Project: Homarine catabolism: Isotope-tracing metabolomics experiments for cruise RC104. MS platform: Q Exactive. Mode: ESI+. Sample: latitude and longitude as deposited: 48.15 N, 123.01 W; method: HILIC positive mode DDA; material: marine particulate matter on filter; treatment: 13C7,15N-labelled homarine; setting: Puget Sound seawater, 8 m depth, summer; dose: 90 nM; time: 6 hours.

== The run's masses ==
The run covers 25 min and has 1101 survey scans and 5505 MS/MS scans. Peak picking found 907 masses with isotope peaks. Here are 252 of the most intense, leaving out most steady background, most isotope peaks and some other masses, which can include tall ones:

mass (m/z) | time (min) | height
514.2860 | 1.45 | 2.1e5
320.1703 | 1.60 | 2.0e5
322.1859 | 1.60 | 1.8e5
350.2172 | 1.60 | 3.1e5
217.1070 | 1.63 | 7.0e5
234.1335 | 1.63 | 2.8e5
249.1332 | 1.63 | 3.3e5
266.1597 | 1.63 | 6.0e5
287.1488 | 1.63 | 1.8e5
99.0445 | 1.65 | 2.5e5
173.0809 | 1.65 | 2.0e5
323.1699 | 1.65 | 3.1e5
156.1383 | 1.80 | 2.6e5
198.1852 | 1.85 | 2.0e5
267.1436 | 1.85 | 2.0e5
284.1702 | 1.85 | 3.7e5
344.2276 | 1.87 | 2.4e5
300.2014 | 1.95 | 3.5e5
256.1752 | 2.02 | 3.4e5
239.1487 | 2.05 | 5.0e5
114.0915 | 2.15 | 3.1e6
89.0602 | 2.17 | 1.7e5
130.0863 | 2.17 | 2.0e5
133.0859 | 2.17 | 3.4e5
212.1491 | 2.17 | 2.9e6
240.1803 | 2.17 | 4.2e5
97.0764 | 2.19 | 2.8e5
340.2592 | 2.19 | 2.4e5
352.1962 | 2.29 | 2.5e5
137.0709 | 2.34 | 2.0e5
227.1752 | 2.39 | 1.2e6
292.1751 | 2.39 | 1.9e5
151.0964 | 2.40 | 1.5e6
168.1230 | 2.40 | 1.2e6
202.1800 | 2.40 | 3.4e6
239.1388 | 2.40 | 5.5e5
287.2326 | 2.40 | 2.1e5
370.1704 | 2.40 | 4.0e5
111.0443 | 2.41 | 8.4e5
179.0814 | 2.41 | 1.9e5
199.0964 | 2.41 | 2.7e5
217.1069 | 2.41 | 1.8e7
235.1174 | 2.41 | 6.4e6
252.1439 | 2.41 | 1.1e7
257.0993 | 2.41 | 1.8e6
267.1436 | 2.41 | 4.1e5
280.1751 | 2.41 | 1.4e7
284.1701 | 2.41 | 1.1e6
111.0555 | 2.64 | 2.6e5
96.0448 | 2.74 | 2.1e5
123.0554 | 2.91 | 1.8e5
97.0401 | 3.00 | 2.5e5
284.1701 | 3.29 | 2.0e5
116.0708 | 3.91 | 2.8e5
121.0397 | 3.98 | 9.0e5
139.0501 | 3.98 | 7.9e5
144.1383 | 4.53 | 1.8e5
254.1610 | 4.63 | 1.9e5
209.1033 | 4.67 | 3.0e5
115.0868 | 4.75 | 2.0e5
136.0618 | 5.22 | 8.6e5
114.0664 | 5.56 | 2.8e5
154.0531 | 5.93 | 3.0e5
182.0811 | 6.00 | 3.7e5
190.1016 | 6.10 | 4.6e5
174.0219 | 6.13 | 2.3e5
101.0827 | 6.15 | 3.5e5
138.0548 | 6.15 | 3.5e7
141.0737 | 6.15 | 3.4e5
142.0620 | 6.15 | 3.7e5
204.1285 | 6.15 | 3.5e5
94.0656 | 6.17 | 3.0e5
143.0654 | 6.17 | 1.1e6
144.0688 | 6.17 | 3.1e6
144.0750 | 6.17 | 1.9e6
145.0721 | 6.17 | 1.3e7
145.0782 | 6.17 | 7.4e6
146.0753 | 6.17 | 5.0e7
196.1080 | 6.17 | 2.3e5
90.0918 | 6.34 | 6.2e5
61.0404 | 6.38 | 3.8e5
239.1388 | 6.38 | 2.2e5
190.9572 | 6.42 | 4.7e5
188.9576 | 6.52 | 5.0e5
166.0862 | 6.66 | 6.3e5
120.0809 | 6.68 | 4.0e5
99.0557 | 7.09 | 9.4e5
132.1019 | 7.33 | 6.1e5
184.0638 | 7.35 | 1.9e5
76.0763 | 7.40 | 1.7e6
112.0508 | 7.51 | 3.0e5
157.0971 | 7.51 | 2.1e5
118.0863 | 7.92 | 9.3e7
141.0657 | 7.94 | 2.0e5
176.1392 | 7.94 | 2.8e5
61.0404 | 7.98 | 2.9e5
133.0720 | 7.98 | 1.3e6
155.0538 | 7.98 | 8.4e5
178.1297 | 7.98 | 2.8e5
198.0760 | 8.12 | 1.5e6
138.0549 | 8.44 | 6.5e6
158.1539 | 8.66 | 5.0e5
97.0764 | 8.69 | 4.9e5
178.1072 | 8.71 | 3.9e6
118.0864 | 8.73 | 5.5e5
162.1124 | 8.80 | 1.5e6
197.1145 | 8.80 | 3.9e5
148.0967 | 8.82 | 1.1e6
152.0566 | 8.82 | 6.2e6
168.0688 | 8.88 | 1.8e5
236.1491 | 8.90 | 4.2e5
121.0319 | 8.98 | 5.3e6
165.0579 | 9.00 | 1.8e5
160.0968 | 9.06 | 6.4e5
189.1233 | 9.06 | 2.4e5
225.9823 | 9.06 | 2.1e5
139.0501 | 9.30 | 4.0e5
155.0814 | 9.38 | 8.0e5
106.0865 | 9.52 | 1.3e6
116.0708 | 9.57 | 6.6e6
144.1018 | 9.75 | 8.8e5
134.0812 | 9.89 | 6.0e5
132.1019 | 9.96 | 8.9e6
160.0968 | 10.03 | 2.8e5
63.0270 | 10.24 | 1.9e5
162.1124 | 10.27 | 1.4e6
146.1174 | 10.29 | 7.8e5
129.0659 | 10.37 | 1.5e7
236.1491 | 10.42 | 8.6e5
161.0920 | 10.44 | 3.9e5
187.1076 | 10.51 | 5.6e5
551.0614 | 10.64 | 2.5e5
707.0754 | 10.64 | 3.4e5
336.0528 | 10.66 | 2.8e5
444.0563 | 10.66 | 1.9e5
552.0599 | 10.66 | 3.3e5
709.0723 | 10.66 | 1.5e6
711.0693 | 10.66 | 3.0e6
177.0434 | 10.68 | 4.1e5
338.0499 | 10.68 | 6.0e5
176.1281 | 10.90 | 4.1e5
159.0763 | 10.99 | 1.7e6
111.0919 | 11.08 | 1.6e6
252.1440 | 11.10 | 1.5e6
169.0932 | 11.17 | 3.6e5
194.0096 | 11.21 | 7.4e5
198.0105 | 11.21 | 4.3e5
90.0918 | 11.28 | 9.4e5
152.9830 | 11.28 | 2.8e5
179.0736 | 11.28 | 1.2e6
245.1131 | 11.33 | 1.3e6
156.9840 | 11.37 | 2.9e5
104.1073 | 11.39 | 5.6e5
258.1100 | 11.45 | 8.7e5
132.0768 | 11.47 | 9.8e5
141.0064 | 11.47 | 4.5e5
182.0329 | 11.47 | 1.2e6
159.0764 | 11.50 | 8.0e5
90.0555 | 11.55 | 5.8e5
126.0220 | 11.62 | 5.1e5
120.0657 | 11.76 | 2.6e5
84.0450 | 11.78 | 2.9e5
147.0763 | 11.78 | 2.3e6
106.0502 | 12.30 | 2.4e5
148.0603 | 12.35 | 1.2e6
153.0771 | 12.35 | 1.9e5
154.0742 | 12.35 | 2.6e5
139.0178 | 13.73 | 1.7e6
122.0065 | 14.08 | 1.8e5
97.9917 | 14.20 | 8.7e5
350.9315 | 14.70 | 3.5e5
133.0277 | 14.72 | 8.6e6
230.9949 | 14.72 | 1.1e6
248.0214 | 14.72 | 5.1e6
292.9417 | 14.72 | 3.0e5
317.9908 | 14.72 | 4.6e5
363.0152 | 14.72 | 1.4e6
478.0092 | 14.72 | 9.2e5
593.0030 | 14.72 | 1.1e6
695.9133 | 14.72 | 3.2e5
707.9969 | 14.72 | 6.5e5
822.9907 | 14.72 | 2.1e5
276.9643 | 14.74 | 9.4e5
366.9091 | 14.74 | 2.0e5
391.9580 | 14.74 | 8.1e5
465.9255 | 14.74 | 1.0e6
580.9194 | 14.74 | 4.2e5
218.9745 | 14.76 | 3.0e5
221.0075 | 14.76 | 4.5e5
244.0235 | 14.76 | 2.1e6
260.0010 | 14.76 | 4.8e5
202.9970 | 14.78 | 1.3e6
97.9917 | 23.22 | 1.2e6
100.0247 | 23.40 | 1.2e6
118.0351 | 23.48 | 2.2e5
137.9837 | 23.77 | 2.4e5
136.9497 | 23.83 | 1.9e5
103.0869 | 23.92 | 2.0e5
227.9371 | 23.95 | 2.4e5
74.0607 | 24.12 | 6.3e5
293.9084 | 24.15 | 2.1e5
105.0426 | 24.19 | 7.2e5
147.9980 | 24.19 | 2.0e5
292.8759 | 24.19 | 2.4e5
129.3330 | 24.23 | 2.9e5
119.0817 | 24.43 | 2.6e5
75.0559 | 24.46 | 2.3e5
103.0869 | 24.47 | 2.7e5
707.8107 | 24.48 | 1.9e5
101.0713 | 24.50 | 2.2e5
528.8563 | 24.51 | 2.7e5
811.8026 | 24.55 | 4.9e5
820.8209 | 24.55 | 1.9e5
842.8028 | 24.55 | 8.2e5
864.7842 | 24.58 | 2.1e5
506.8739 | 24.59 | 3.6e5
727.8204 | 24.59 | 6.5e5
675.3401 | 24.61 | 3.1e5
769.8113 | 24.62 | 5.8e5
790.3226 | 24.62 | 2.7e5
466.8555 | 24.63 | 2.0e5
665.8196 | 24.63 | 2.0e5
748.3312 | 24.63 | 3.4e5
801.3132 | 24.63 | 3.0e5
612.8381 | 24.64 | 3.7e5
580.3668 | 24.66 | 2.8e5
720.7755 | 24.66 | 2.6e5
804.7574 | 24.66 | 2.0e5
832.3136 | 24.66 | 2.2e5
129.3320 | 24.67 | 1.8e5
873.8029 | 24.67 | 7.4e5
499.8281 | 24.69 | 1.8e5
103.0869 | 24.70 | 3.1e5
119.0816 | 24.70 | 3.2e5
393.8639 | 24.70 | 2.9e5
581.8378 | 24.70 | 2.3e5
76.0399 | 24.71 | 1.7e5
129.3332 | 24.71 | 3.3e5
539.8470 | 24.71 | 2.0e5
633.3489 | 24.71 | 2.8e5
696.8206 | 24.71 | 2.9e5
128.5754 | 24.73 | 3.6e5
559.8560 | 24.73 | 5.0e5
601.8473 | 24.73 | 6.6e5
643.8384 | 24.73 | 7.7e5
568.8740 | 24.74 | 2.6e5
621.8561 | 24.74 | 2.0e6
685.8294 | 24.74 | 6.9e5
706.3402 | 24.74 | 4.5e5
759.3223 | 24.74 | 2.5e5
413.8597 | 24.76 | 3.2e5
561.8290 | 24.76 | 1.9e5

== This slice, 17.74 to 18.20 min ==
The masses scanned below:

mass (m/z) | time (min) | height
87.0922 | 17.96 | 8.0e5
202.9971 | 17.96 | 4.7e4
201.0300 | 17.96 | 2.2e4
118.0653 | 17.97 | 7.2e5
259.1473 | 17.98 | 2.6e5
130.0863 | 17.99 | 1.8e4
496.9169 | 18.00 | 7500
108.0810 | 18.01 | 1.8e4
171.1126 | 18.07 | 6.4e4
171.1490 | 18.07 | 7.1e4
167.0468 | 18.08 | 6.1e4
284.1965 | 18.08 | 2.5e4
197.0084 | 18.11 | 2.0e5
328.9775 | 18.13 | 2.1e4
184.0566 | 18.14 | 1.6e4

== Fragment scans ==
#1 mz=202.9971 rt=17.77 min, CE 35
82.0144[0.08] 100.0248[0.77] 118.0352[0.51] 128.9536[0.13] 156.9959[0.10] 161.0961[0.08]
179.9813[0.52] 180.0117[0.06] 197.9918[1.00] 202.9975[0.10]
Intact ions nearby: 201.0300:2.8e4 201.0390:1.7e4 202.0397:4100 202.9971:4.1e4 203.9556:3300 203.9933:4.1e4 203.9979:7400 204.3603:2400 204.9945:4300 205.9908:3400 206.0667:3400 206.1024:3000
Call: Reads as magnesium adduct ion (MgC4H7N2O4S+).

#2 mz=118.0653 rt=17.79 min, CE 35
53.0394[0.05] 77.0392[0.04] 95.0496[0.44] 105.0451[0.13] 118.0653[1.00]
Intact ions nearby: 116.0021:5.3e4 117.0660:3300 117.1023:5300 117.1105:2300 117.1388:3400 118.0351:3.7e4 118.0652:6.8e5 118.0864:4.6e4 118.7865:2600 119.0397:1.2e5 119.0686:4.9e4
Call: Ion formula probably C8H8N+.

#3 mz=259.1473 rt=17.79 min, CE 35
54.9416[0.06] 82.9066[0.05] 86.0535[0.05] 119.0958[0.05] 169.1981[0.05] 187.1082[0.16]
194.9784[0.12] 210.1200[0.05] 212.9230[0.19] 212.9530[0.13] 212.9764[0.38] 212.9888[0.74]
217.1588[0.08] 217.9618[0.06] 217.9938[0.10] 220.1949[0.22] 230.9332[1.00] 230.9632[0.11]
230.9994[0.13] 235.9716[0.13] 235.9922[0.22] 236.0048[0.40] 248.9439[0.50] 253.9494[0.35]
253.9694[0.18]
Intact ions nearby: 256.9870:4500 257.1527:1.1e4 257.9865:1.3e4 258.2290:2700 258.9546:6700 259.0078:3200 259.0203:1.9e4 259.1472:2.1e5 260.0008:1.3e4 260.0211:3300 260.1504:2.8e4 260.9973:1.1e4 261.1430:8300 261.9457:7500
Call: Likely inorganic or metal-containing ion. This scan alone may not settle the call.

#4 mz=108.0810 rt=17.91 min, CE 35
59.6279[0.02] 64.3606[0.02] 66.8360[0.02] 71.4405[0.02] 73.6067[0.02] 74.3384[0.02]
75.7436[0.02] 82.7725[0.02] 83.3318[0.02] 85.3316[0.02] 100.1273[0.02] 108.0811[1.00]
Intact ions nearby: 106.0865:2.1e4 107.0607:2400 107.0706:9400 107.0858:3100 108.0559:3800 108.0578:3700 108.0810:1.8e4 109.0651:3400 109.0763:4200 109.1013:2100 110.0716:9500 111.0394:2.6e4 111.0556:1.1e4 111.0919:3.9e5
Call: Ion formula probably C7H10N+. May be an in-source fragment.

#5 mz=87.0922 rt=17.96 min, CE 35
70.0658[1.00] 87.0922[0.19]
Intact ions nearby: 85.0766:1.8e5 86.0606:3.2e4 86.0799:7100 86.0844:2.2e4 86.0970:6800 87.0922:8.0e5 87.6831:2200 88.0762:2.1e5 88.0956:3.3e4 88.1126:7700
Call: Ion C4H11N2+, likely [M+H]+ of C4H10N2; structure open.
Fragment ions: 70.0658: C4H8N+ loss of NH3; 87.0922: C4H11N2+ precursor
Structure candidates for C4H10N2 [M+H]+, most likely first: 11% 2-methylprop-1-ene-1,1-diamine, CC(C)=C(N)N; 4% 1-imino-2-methylpropan-2-amine, CC(C)(N)C=N; 4% but-3-ene-1,1-diamine, C=CCC(N)N; 4% 2-(methylideneamino)propan-2-amine, C=NC(C)(C)N; 3% pyrrolidin-3-amine, NC1CCNC1; 74% none of these

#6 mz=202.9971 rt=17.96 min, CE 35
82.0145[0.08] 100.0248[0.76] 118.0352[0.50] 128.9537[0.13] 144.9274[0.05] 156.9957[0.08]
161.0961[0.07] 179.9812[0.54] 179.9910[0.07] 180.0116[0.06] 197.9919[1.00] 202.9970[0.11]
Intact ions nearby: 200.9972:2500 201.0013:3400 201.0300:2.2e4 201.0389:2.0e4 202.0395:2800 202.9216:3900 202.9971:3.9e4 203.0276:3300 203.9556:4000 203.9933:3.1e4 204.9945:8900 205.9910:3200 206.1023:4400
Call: Reads as magnesium adduct ion (MgC4H7N2O4S+).

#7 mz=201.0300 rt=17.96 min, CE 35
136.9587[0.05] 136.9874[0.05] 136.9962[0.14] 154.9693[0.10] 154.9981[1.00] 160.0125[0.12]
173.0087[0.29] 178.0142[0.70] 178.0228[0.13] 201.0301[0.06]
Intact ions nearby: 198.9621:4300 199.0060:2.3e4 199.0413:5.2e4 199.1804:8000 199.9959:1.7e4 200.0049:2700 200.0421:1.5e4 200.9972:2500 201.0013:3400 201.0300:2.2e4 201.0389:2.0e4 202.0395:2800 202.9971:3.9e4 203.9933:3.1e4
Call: Reads as magnesium adduct ion (MgC6H11NO3S+). The spectrum may be mixed.

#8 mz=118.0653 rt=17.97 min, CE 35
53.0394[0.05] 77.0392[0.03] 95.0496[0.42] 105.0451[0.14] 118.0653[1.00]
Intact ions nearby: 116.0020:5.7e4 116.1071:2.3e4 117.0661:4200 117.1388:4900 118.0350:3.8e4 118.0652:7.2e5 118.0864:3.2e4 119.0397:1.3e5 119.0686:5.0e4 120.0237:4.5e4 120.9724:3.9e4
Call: Ion formula probably C8H8N+.

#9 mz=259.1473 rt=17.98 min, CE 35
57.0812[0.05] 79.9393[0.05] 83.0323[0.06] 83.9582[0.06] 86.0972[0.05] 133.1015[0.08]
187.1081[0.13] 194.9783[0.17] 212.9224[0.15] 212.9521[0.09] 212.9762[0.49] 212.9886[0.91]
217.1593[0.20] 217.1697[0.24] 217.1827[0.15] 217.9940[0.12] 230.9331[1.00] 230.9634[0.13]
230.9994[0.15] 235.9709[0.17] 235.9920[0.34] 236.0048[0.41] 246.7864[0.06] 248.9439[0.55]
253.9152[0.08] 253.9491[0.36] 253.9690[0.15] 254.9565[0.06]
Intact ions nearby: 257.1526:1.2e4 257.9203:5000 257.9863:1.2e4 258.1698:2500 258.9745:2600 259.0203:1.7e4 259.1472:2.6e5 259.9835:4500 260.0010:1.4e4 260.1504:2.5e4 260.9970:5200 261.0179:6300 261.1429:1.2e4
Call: Likely inorganic or metal-containing ion. This scan alone may not settle the call.

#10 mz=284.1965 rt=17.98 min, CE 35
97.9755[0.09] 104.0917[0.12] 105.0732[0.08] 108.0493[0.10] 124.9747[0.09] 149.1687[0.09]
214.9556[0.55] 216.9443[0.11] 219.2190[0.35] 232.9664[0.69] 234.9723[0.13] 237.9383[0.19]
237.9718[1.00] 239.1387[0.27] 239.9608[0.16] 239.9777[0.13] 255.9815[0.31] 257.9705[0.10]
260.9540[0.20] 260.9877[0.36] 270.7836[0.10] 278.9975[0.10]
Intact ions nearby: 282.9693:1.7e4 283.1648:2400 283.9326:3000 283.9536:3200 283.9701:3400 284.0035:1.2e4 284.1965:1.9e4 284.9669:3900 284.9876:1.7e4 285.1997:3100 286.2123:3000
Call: Likely inorganic or metal-containing ion. The spectrum may be mixed.

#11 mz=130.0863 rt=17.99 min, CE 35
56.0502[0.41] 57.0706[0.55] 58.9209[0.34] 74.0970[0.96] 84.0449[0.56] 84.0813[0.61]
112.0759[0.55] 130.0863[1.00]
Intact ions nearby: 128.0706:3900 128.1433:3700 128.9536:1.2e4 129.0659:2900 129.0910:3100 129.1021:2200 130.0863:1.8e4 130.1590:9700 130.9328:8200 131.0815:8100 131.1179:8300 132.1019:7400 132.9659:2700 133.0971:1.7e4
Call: Composition C6H12NO2+; not identified further. This scan alone may not settle the call.
Fragment ions: 56.0502: C3H6N+ loss of C3H6O2; 57.0706: C4H9+ loss of C2H3NO2; 74.0970: C4H12N+ loss of C2O2; 84.0449: C4H6NO+ loss of C2H6O; 84.0813: C5H10N+ loss of CH2O2; 112.0759: C6H10NO+ loss of H2O; 130.0863: C6H12NO2+ precursor
Structure candidates for C6H11NO2 [M+H]+, most likely first: 40% Nipecotic acid, O=C(O)C1CCCNC1; 3% 1-(ethylamino)cyclopropane-1-carboxylic acid, CCNC1(C(=O)O)CC1; 3% Isonipecotic acid, O=C(O)C1CCNCC1; 54% none of these

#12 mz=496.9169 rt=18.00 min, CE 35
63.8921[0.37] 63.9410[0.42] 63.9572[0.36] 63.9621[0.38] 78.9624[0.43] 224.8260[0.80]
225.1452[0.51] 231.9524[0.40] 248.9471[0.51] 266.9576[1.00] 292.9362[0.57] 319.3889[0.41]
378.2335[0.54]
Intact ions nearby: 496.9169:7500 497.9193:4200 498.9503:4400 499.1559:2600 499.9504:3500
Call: Likely inorganic or metal-containing ion.

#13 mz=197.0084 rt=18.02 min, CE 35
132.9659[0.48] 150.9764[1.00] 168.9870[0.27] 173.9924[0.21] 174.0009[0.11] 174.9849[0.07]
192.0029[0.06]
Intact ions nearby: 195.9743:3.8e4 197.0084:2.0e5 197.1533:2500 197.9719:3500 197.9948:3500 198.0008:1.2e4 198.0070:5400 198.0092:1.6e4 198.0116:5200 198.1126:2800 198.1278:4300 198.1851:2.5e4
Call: Likely inorganic or metal-containing ion.

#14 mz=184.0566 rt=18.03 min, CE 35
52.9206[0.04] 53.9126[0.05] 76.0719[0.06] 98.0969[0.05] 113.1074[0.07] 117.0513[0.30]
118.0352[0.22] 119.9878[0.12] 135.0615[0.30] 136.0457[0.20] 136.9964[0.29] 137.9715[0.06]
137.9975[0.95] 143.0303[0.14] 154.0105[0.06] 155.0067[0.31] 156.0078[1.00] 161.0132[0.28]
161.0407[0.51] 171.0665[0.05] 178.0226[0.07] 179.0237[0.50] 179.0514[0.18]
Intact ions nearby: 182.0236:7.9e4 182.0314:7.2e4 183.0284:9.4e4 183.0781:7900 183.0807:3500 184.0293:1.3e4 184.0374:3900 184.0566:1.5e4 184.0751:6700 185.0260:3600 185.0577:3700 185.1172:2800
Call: Unknown. The spectrum may be mixed.

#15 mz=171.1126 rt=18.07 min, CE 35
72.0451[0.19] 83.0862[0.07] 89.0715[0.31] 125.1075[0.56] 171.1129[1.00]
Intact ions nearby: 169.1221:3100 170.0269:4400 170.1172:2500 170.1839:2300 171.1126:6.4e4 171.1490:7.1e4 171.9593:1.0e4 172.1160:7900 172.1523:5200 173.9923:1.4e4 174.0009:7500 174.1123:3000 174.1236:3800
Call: Ion C8H15N2O2+, likely [M+H]+ of C8H14N2O2; structure open. The spectrum may be mixed.
Fragment ions: 72.0451: C3H6NO+ loss of C5H9NO; 83.0862: C6H11+ loss of C2H4N2O2; 89.0715: C3H9N2O+ loss of C5H6O; 125.1075: C7H13N2+ loss of CH2O2; 171.1129: C8H15N2O2+ precursor

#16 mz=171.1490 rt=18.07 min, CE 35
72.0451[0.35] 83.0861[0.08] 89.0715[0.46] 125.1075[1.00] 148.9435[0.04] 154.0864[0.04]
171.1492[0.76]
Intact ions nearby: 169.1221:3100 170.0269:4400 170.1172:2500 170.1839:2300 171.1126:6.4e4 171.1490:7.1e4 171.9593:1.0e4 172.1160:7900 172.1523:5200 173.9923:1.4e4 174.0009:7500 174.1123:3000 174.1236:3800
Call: Ion C9H19N2O+, likely [M+H]+ of C9H18N2O; structure open. This scan alone may not settle the call.
Fragment ions: 72.0451: C3H6NO+ loss of C6H13N; 83.0861: C6H11+ loss of C3H8N2O; 89.0715: C3H9N2O+ loss of C6H10; 125.1075: C7H13N2+ loss of C2H6O; 171.1492: C9H19N2O+ precursor
Structure candidates for C9H18N2O [M+H]+, most likely first: 14% 3-Cyclohexyl-1,1-dimethylurea, CN(C)C(=O)NC1CCCCC1; 86% none of these

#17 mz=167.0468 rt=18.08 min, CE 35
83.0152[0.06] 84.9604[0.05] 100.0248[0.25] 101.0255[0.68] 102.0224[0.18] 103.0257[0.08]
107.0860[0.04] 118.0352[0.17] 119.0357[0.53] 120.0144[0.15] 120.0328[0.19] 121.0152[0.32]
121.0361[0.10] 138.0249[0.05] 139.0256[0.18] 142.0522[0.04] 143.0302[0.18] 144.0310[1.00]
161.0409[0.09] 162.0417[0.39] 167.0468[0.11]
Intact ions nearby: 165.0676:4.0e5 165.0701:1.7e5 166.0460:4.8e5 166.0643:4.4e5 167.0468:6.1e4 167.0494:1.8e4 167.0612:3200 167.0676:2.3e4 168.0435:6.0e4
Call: Not annotated.

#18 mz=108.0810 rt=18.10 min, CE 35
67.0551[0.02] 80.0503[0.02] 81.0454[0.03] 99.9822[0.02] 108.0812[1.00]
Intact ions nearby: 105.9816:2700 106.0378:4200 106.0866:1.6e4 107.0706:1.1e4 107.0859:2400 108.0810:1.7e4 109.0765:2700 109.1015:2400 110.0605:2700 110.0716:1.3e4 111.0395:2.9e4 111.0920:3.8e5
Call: Ion formula probably C7H10N+.

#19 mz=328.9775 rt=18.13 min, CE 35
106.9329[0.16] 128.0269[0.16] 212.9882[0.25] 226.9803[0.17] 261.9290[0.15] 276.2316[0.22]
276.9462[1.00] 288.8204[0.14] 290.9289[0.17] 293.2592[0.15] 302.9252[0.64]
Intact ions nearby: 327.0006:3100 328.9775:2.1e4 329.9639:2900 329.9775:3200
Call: Likely inorganic or metal-containing ion.

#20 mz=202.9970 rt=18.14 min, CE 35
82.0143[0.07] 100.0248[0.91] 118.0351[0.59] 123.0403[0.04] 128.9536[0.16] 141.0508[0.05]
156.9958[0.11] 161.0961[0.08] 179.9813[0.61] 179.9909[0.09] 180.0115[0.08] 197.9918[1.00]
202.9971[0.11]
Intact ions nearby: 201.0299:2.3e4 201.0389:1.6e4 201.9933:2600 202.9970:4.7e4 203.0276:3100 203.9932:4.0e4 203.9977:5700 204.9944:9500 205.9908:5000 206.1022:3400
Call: Reads as magnesium adduct ion (MgC4H7N2O4S+).

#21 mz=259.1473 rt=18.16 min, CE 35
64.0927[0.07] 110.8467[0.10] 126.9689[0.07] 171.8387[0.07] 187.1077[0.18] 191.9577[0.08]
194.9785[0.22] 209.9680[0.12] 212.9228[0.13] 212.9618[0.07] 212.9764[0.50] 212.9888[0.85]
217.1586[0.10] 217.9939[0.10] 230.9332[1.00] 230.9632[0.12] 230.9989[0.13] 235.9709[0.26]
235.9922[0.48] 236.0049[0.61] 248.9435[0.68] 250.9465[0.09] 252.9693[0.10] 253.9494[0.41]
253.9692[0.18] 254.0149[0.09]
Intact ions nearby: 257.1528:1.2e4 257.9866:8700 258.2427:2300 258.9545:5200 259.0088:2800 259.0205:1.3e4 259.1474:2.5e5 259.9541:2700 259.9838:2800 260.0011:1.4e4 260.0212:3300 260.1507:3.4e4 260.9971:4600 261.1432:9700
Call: Likely inorganic or metal-containing ion. This scan alone may not settle the call.

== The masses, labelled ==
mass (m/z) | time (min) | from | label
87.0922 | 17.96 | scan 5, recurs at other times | probably C4H10N2 [M+H]+ (perhaps background, or a peak's tail)
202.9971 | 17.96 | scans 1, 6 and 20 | probably a magnesium adduct ion
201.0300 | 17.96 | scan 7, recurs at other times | probably a magnesium adduct ion (perhaps background, or a peak's tail)
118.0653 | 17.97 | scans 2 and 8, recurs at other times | tentatively C8H8N+ (perhaps background, or a peak's tail)
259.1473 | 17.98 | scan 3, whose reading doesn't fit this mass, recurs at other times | unlabelled (perhaps background, or a peak's tail)
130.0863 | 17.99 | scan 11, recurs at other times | probably C6H12NO2+ (perhaps background, or a peak's tail)
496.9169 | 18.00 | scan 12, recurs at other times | probably an inorganic or metal-containing ion (perhaps background, or a peak's tail)
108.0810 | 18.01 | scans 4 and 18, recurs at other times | tentatively C7H10N+ (perhaps background, or a peak's tail)
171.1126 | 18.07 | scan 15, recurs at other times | probably C8H14N2O2 [M+H]+ (the spectrum may be mixed) (perhaps background, or a peak's tail)
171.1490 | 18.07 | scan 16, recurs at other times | probably C9H18N2O [M+H]+ (perhaps background, or a peak's tail)
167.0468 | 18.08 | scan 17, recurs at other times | unlabelled (perhaps background, or a peak's tail)
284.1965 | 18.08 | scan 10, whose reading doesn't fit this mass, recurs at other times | unlabelled (perhaps background, or a peak's tail)
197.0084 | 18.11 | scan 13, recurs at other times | probably an inorganic or metal-containing ion (perhaps background, or a peak's tail)
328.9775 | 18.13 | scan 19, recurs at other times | probably an inorganic or metal-containing ion (perhaps background, or a peak's tail)
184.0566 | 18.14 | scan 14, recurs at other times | unlabelled (perhaps background, or a peak's tail)